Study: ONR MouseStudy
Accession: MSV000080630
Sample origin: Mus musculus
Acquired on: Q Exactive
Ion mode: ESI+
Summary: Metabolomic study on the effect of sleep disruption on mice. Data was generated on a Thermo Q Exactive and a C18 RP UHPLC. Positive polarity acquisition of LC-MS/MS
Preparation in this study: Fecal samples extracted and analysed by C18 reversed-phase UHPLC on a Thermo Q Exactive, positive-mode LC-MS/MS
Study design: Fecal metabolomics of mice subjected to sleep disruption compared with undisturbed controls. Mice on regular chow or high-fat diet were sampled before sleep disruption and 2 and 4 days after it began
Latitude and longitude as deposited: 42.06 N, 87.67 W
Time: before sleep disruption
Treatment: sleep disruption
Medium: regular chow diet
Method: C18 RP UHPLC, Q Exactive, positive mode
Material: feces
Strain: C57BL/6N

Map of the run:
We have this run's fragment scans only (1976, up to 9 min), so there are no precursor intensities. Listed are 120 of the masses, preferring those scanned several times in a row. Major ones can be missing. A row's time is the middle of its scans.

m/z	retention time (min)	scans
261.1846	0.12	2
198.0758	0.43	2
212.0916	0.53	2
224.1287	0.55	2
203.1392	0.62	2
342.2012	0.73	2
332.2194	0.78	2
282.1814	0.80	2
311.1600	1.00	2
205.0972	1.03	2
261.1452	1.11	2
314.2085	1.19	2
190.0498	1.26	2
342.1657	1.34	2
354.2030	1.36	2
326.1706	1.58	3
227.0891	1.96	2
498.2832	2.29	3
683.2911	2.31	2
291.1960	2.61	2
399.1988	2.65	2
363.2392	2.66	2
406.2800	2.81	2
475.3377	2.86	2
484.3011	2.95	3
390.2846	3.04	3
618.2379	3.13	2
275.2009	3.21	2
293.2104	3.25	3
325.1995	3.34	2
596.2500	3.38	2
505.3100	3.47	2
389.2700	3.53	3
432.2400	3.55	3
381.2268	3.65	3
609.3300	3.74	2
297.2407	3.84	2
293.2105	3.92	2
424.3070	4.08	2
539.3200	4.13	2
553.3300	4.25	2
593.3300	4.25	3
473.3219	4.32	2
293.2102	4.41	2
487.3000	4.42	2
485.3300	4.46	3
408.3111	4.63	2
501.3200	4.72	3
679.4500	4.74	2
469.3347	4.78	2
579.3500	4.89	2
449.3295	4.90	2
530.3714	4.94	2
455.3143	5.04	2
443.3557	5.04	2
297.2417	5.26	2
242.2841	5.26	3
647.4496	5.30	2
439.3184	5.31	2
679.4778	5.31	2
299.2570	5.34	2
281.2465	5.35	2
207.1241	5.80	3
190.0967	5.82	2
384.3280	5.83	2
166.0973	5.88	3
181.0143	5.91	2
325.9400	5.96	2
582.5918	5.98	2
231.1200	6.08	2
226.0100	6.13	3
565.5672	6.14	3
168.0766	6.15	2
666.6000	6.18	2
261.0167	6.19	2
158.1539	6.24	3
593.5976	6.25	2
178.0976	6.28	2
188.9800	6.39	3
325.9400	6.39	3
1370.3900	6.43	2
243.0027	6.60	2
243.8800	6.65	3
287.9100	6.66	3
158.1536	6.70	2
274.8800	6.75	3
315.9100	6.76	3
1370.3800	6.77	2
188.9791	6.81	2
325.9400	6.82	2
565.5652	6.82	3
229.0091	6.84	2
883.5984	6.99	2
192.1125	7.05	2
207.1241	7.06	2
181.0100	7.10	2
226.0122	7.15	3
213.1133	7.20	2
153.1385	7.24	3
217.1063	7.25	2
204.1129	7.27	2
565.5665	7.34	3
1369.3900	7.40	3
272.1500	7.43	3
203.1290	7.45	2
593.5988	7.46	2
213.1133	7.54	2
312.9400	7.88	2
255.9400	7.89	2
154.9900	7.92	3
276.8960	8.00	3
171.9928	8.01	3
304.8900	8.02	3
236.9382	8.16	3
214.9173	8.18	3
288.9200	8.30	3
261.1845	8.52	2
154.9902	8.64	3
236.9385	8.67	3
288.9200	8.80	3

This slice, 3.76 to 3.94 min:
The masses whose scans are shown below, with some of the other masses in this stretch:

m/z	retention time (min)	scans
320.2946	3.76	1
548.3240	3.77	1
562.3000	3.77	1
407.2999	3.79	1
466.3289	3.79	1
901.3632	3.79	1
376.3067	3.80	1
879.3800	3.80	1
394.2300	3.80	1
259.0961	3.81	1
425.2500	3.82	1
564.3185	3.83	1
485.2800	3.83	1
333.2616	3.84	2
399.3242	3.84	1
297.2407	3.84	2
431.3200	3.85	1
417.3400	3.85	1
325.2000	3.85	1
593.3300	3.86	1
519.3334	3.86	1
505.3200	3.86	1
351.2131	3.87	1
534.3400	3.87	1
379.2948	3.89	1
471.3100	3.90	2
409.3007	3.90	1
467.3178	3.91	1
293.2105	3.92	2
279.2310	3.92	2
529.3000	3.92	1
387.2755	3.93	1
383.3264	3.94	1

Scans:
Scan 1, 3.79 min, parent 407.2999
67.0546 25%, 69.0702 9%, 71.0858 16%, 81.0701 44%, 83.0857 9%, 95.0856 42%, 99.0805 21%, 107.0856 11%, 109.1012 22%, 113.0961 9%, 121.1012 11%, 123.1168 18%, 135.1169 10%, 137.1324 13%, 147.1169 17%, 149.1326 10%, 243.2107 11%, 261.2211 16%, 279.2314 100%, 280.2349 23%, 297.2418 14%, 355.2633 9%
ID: Likely formula C21H42O7 ([M+H]+, ion C21H43O7+). Confidence 0.76. Class: Fatty Acyls.
Peaks: 67.0546 C5H7+; 69.0702 C5H9+; 71.0858 C5H11+; 81.0701 C6H9+; 83.0857 C6H11+; 95.0856 C7H11+; 99.0805 C6H11O+; 107.0856 C8H11+; 109.1012 C8H13+; 113.0961 C7H13O+; 123.1168 C9H15+; 135.1169 C10H15+; 137.1324 C10H17+; 147.1169 C11H15+; 149.1326 C11H17+; 243.2107 C18H27+; 261.2211 C18H29O+; 279.2314 C18H31O2+; 297.2418 C18H33O3+

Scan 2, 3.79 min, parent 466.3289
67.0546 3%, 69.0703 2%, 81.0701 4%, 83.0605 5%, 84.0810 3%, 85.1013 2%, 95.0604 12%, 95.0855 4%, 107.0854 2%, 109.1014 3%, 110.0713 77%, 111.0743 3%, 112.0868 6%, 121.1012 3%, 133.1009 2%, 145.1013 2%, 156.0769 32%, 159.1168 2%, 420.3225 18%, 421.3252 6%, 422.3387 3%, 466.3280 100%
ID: Ion formula probably C25H44N3O5+. Confidence 0.53.
Peaks: 81.0701 C6H9+; 83.0605 C4H7N2+; 84.0810 C5H10N+; 95.0604 C5H7N2+; 95.0855 C7H11+; 109.1014 C8H13+; 110.0713 C5H8N3+; 112.0868 C5H10N3+; 156.0769 C6H10N3O2+; 420.3225 C24H42N3O3+; 466.3280 precursor
Ranked candidates for C25H43N3O5 [M+H]+: O=C(O)CCCCCCCCCCCCCCCCCC(=O)NC(Cc1cnc[nH]1)C(=O)O (in silico) 10%; none of these 90%

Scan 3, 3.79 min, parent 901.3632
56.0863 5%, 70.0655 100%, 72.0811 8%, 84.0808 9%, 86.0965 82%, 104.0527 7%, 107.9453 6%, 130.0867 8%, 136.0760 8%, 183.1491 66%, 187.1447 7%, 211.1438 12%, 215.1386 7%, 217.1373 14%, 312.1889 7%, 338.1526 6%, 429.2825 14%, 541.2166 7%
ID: Likely formula C48H54N4O12 ([M+Na]+, ion C48H54N4NaO12+). This ion alone may not settle the call. Confidence 0.83.
Peaks: 70.0655 C4H8N+; 72.0811 C4H10N+; 84.0808 C5H10N+; 86.0965 C5H12N+; 130.0867 C6H12NO2+; 136.0760 C8H10NO+; 183.1491 C10H19N2O+; 211.1438 C11H19N2O2+; 215.1386 C10H19N2O3+; 312.1889 C13H27N3NaO4+

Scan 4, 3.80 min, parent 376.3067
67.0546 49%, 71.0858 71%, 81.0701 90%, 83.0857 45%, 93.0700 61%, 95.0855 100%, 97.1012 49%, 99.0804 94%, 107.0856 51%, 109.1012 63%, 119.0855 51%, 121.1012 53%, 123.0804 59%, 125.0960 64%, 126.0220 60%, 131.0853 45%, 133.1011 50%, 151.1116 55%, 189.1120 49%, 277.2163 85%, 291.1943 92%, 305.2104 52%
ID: Ion formula probably C20H42NO5+. A better scan would help confirm this. Confidence 0.85.
Peaks: 67.0546 C5H7+; 71.0858 C5H11+; 81.0701 C6H9+; 83.0857 C6H11+; 93.0700 C7H9+; 95.0855 C7H11+; 97.1012 C7H13+; 99.0804 C6H11O+; 107.0856 C8H11+; 109.1012 C8H13+; 119.0855 C9H11+; 123.0804 C8H11O+; 125.0960 C8H13O+; 131.0853 C10H11+; 151.1116 C10H15O+; 189.1120 C9H17O4+; 277.2163 C18H29O2+

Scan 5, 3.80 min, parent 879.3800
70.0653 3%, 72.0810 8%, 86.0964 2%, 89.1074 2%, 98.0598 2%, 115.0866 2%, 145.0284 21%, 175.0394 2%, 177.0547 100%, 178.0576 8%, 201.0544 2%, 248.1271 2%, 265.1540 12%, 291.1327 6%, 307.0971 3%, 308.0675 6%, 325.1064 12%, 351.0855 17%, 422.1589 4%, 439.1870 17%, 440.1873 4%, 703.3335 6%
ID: Comes out with scan 3, and together they fit one molecule, C48H54N4O12, as [M+Na]+ there and [M+H]+ here. That would make the ion C48H55N4O12+.
Peaks: 72.0810 C4H10N+; 145.0284 C9H5O2+; 177.0547 C10H9O3+; 265.1540 C14H21N2O3+; 291.1327 C15H19N2O4+; 308.0675 C16H10N3O4+; 439.1870 C24H27N2O6+

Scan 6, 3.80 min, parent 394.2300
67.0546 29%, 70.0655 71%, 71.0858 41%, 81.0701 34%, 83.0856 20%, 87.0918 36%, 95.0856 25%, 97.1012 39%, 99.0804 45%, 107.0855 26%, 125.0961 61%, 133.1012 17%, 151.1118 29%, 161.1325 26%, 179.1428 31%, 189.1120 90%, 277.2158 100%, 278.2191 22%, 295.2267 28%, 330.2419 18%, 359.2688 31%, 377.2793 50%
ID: Small ions: 161.1325 C12H17+, 107.0855 C8H11+, 97.1012 C7H13+, 95.0856 C7H11+, 87.0918 C4H11N2+, 83.0856 C6H11+, 81.0701 C6H9+, 71.0858 C5H11+, 70.0655 C4H8N+, 67.0546 C5H7+. Possible markers: 70.0655 (proline immonium).

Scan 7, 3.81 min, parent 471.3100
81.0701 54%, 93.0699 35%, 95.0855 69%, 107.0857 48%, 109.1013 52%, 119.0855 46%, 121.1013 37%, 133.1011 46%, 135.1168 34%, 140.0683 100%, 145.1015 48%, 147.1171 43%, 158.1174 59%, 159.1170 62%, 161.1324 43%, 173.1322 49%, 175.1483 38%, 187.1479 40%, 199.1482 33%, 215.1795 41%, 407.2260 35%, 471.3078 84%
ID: Small ions: 173.1322 C13H17+, 161.1324 C12H17+, 159.1170 C12H15+, 147.1171 C11H15+, 145.1015 C11H13+, 135.1168 C10H15+, 119.0855 C9H11+, 109.1013 C8H13+, 107.0857 C8H11+, 95.0855 C7H11+, 93.0699 C7H9+, 81.0701 C6H9+.

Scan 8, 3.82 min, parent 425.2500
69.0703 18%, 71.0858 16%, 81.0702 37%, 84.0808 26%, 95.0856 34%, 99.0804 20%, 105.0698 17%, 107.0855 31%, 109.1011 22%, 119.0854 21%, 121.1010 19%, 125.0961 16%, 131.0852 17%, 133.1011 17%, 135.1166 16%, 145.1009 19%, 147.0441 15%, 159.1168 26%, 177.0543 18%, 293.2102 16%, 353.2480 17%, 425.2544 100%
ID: Mass differences fit C5H8O4 to 293.2102. Small ions: 159.1168 C12H15+, 145.1009 C11H13+, 135.1166 C10H15+, 131.0852 C10H11+, 119.0854 C9H11+, 109.1011 C8H13+, 107.0855 C8H11+, 105.0698 C8H9+, 95.0856 C7H11+, 84.0808 C5H10N+, 81.0702 C6H9+, 71.0858 C5H11+, 69.0703 C5H9+. Possible markers: 84.0808 (lysine or pipecolate immonium).

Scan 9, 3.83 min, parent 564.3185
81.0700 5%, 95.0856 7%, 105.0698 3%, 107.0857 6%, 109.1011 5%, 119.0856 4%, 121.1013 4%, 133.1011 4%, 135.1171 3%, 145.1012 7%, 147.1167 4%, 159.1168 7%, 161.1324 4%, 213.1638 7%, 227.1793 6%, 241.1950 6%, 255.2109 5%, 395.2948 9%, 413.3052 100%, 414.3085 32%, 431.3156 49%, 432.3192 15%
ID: Likely formula C27H46O9S ([M+NH4]+, ion C27H50NO9S+).

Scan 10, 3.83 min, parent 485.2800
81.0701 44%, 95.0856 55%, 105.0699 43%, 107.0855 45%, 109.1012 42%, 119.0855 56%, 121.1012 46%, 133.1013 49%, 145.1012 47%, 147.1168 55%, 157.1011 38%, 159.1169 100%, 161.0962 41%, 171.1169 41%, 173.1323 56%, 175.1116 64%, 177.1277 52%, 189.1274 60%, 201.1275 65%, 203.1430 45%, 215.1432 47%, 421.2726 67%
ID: Candidate ion formulas, none certain: C31H37N2O3+ 0.44; C29H42O4P+ 0.29. Small ions: 173.1323 C13H17+, 171.1169 C13H15+, 159.1169 C12H15+, 157.1011 C12H13+, 147.1168 C11H15+, 145.1012 C11H13+, 119.0855 C9H11+, 109.1012 C8H13+, 107.0855 C8H11+, 105.0699 C8H9+, 95.0856 C7H11+, 81.0701 C6H9+.

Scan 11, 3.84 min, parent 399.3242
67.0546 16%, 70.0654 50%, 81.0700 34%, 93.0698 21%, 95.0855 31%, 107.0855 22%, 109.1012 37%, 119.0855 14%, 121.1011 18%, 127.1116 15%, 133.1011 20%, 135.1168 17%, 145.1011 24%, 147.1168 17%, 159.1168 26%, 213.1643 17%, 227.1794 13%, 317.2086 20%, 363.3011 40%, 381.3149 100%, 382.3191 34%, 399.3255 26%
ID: Mass differences fit H2O to 381.3149. Small ions: 159.1168 C12H15+, 147.1168 C11H15+, 145.1011 C11H13+, 135.1168 C10H15+, 119.0855 C9H11+, 109.1012 C8H13+, 107.0855 C8H11+, 95.0855 C7H11+, 93.0698 C7H9+, 81.0700 C6H9+, 70.0654 C4H8N+, 67.0546 C5H7+. Possible markers: 70.0654 (proline immonium).

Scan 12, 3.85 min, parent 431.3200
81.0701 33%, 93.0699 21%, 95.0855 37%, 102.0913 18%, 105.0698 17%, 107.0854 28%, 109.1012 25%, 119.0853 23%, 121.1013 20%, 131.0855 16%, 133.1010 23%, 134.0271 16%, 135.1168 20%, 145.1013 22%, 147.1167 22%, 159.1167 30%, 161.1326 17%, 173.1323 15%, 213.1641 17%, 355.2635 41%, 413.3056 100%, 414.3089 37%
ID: Small ions: 173.1323 C13H17+, 161.1326 C12H17+, 159.1167 C12H15+, 147.1167 C11H15+, 145.1013 C11H13+, 135.1168 C10H15+, 131.0855 C10H11+, 119.0853 C9H11+, 109.1012 C8H13+, 107.0854 C8H11+, 105.0698 C8H9+, 95.0855 C7H11+, 93.0699 C7H9+, 81.0701 C6H9+.

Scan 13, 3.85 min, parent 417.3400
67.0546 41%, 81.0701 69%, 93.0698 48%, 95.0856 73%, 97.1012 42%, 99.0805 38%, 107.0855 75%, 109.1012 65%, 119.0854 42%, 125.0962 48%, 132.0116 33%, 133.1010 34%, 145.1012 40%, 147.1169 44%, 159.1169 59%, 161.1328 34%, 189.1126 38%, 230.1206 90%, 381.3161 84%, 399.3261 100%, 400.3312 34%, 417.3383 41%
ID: Likely formula C27H48O5 ([M+H-2H2O]+, ion C27H45O3+). Confidence 0.84. Class: Steroids and steroid derivatives.
Peaks: 67.0546 C5H7+; 81.0701 C6H9+; 93.0698 C7H9+; 95.0856 C7H11+; 97.1012 C7H13+; 99.0805 C6H11O+; 107.0855 C8H11+; 109.1012 C8H13+; 119.0854 C9H11+; 125.0962 C8H13O+; 145.1012 C11H13+; 147.1169 C11H15+; 159.1169 C12H15+; 161.1328 C12H17+; 381.3161 C27H41O+; 399.3261 C27H43O2+; 417.3383 precursor
Ranked candidates for C27H48O5 [M+H-2H2O]+: CC(CO)CC(O)CC(C)C1CCC2C3C(O)CC4CC(O)CCC4(C)C3CC(O)C12C 6%; Latimerol, CC(CCCC(CO)CO)C1CCC2C3C(O)CC4CC(O)CCC4(C)C3CC(O)C12C 5%; 5beta-Bufol, CC(CCCC(C)(O)CO)C1CCC2C3C(O)CC4CC(O)CCC4(C)C3CC(O)C12C 4%; none of these 85%

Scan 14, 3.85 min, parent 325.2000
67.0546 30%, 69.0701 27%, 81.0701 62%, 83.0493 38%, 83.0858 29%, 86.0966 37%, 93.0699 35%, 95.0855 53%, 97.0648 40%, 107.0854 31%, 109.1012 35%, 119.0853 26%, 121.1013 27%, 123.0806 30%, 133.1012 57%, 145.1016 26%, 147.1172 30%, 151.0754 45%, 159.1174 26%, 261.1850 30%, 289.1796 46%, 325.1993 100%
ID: Mass differences fit 2 H2O to 289.1796, CH2O2 + H2O to 261.1850. Small ions: 159.1174 C12H15+, 147.1172 C11H15+, 145.1016 C11H13+, 119.0853 C9H11+, 109.1012 C8H13+, 107.0854 C8H11+, 95.0855 C7H11+, 93.0699 C7H9+, 86.0966 C5H12N+, 83.0858 C6H11+, 81.0701 C6H9+, 69.0701 C5H9+, 67.0546 C5H7+. Possible markers: 86.0966 (leucine or isoleucine immonium).

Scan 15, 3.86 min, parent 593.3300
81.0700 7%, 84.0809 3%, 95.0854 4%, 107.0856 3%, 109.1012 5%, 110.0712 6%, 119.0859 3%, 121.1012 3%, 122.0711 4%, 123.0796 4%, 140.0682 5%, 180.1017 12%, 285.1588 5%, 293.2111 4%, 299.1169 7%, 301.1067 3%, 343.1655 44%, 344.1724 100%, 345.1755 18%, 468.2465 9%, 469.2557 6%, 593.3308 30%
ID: Ion formula probably C33H45N4O6+. Confidence 0.86. Class: Tetrapyrroles and derivatives.
Peaks: 81.0700 C6H9+; 95.0854 C7H11+; 109.1012 C8H13+; 110.0712 C5H8N3+; 180.1017 C10H14NO2+; 285.1588 C17H21N2O2+; 293.2111 C18H29O3+; 299.1169 C20H15N2O+; 343.1655 C19H23N2O4+; 344.1724 C19H24N2O4+•; 468.2465 C26H34N3O5+; 469.2557 C28H37O6+; 593.3308 precursor
Ranked candidates for C33H44N4O6 [M+H]+: CCC1=C(C)C(Cc2[nH]c(C=C3N=C(CC4NC(=O)C(C)C4CC)C(C)=C3CCC(=O)O)c(CCC(=O)O)c2C)NC1=O (in silico) 16%; none of these 84%

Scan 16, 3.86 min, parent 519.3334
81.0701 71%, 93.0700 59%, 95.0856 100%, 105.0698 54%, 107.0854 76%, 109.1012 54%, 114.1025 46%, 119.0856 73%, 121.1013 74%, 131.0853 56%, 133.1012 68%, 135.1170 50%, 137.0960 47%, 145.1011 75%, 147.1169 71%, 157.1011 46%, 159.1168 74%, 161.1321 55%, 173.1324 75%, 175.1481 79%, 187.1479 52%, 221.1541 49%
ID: Likely formula C30H46O7 ([M+H]+, ion C30H47O7+). Confidence 0.75.
Peaks: 81.0701 C6H9+; 93.0700 C7H9+; 95.0856 C7H11+; 105.0698 C8H9+; 107.0854 C8H11+; 109.1012 C8H13+; 119.0856 C9H11+; 131.0853 C10H11+; 135.1170 C10H15+; 137.0960 C9H13O+; 145.1011 C11H13+; 147.1169 C11H15+; 157.1011 C12H13+; 159.1168 C12H15+; 161.1321 C12H17+; 173.1324 C13H17+; 175.1481 C13H19+; 187.1479 C14H19+; 221.1541 C14H21O2+

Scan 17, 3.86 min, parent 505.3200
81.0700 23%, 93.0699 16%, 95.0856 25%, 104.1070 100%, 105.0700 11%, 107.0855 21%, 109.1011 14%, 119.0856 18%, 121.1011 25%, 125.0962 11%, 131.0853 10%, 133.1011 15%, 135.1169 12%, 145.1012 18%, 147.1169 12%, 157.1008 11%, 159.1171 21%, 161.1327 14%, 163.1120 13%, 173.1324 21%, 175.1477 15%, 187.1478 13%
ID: Small ions: 173.1324 C13H17+, 161.1327 C12H17+, 159.1171 C12H15+, 157.1008 C12H13+, 147.1169 C11H15+, 145.1012 C11H13+, 135.1169 C10H15+, 131.0853 C10H11+, 119.0856 C9H11+, 109.1011 C8H13+, 107.0855 C8H11+, 105.0700 C8H9+, 104.1070 C5H14NO+, 95.0856 C7H11+, 93.0699 C7H9+, 81.0700 C6H9+. Possible markers: 104.1070 (choline).

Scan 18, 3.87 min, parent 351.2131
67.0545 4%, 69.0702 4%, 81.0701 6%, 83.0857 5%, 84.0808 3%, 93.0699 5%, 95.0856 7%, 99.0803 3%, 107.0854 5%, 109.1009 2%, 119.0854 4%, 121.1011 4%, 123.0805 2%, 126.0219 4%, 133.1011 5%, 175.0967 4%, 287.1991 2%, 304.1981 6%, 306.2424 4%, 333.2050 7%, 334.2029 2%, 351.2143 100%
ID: Mass differences fit CH2O2 + H2O to 287.1991. Small ions: 119.0854 C9H11+, 109.1009 C8H13+, 107.0854 C8H11+, 95.0856 C7H11+, 93.0699 C7H9+, 84.0808 C5H10N+, 83.0857 C6H11+, 81.0701 C6H9+, 69.0702 C5H9+, 67.0545 C5H7+. Possible markers: 84.0808 (lysine or pipecolate immonium).

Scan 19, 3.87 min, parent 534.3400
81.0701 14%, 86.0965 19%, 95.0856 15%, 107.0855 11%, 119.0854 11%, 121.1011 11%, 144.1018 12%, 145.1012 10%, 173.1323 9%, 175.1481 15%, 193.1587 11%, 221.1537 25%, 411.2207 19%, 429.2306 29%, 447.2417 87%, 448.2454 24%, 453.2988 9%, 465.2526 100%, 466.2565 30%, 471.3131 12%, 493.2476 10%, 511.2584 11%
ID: Small ions: 173.1323 C13H17+, 145.1012 C11H13+, 119.0854 C9H11+, 107.0855 C8H11+, 95.0856 C7H11+, 86.0965 C5H12N+, 81.0701 C6H9+. Possible markers: 86.0965 (leucine or isoleucine immonium).

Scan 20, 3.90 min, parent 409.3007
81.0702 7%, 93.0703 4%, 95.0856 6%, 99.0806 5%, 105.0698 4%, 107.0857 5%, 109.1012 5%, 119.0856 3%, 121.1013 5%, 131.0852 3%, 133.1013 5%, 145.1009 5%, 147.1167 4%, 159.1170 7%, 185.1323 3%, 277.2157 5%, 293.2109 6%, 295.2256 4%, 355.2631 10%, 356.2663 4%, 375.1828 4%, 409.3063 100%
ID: Small ions: 159.1170 C12H15+, 147.1167 C11H15+, 145.1009 C11H13+, 131.0852 C10H11+, 119.0856 C9H11+, 109.1012 C8H13+, 107.0857 C8H11+, 105.0698 C8H9+, 95.0856 C7H11+, 93.0703 C7H9+, 81.0702 C6H9+.

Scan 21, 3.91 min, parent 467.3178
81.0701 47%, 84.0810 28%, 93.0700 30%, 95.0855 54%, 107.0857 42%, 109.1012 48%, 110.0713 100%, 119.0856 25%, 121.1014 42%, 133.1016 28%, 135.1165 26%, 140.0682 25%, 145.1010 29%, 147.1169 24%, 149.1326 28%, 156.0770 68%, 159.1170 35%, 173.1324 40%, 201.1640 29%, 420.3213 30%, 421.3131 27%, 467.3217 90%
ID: Mass differences fit CH2O2 to 421.3131. Small ions: 173.1324 C13H17+, 159.1170 C12H15+, 149.1326 C11H17+, 147.1169 C11H15+, 145.1010 C11H13+, 135.1165 C10H15+, 119.0856 C9H11+, 109.1012 C8H13+, 107.0857 C8H11+, 95.0855 C7H11+, 93.0700 C7H9+, 84.0810 C5H10N+, 81.0701 C6H9+. Possible markers: 84.0810 (lysine or pipecolate immonium).

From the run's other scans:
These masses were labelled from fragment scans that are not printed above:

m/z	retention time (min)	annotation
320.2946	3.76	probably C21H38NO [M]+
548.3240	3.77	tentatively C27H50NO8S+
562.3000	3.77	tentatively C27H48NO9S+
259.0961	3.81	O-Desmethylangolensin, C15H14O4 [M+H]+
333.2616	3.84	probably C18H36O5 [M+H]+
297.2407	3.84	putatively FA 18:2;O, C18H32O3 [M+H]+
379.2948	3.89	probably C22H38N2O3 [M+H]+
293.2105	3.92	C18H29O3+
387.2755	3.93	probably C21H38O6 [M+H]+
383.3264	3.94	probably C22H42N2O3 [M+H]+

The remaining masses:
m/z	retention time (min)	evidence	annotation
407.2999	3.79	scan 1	probably C21H42O7 [M+H]+
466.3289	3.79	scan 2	tentatively C25H44N3O5+
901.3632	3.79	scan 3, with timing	probably [M+Na]+ of the molecule that gives 879.3800 (C48H54N4O12)
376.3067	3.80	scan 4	tentatively C20H42NO5+
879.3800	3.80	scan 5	probably C48H54N4O12 [M+H]+
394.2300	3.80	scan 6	no label
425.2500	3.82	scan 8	no label
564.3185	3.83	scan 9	probably C27H46O9S [M+NH4]+
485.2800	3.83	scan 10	no label
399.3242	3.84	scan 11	no label
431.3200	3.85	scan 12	no label
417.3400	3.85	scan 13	probably C27H48O5 [M+H-2H2O]+
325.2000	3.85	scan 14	no label
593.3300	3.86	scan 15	tentatively C33H45N4O6+
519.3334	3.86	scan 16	probably C30H46O7 [M+H]+
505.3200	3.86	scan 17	no label
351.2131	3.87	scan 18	no label
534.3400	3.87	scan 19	no label
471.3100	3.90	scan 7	no label
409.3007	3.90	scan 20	no label
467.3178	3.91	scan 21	no label
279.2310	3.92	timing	probably [M+H-H2O]+ of the molecule that gives 297.2407 (putatively FA 18:2;O)
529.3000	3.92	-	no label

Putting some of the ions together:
- At 3.80 min, 2 masses probably come from one molecule, C48H54N4O12: 879.3800 [M+H]+ and 901.3632 [M+Na]+.
- At 3.84 min, 2 masses probably come from one molecule, putatively FA 18:2;O (C18H32O3): 297.2407 [M+H]+ and 279.2310 [M+H-H2O]+.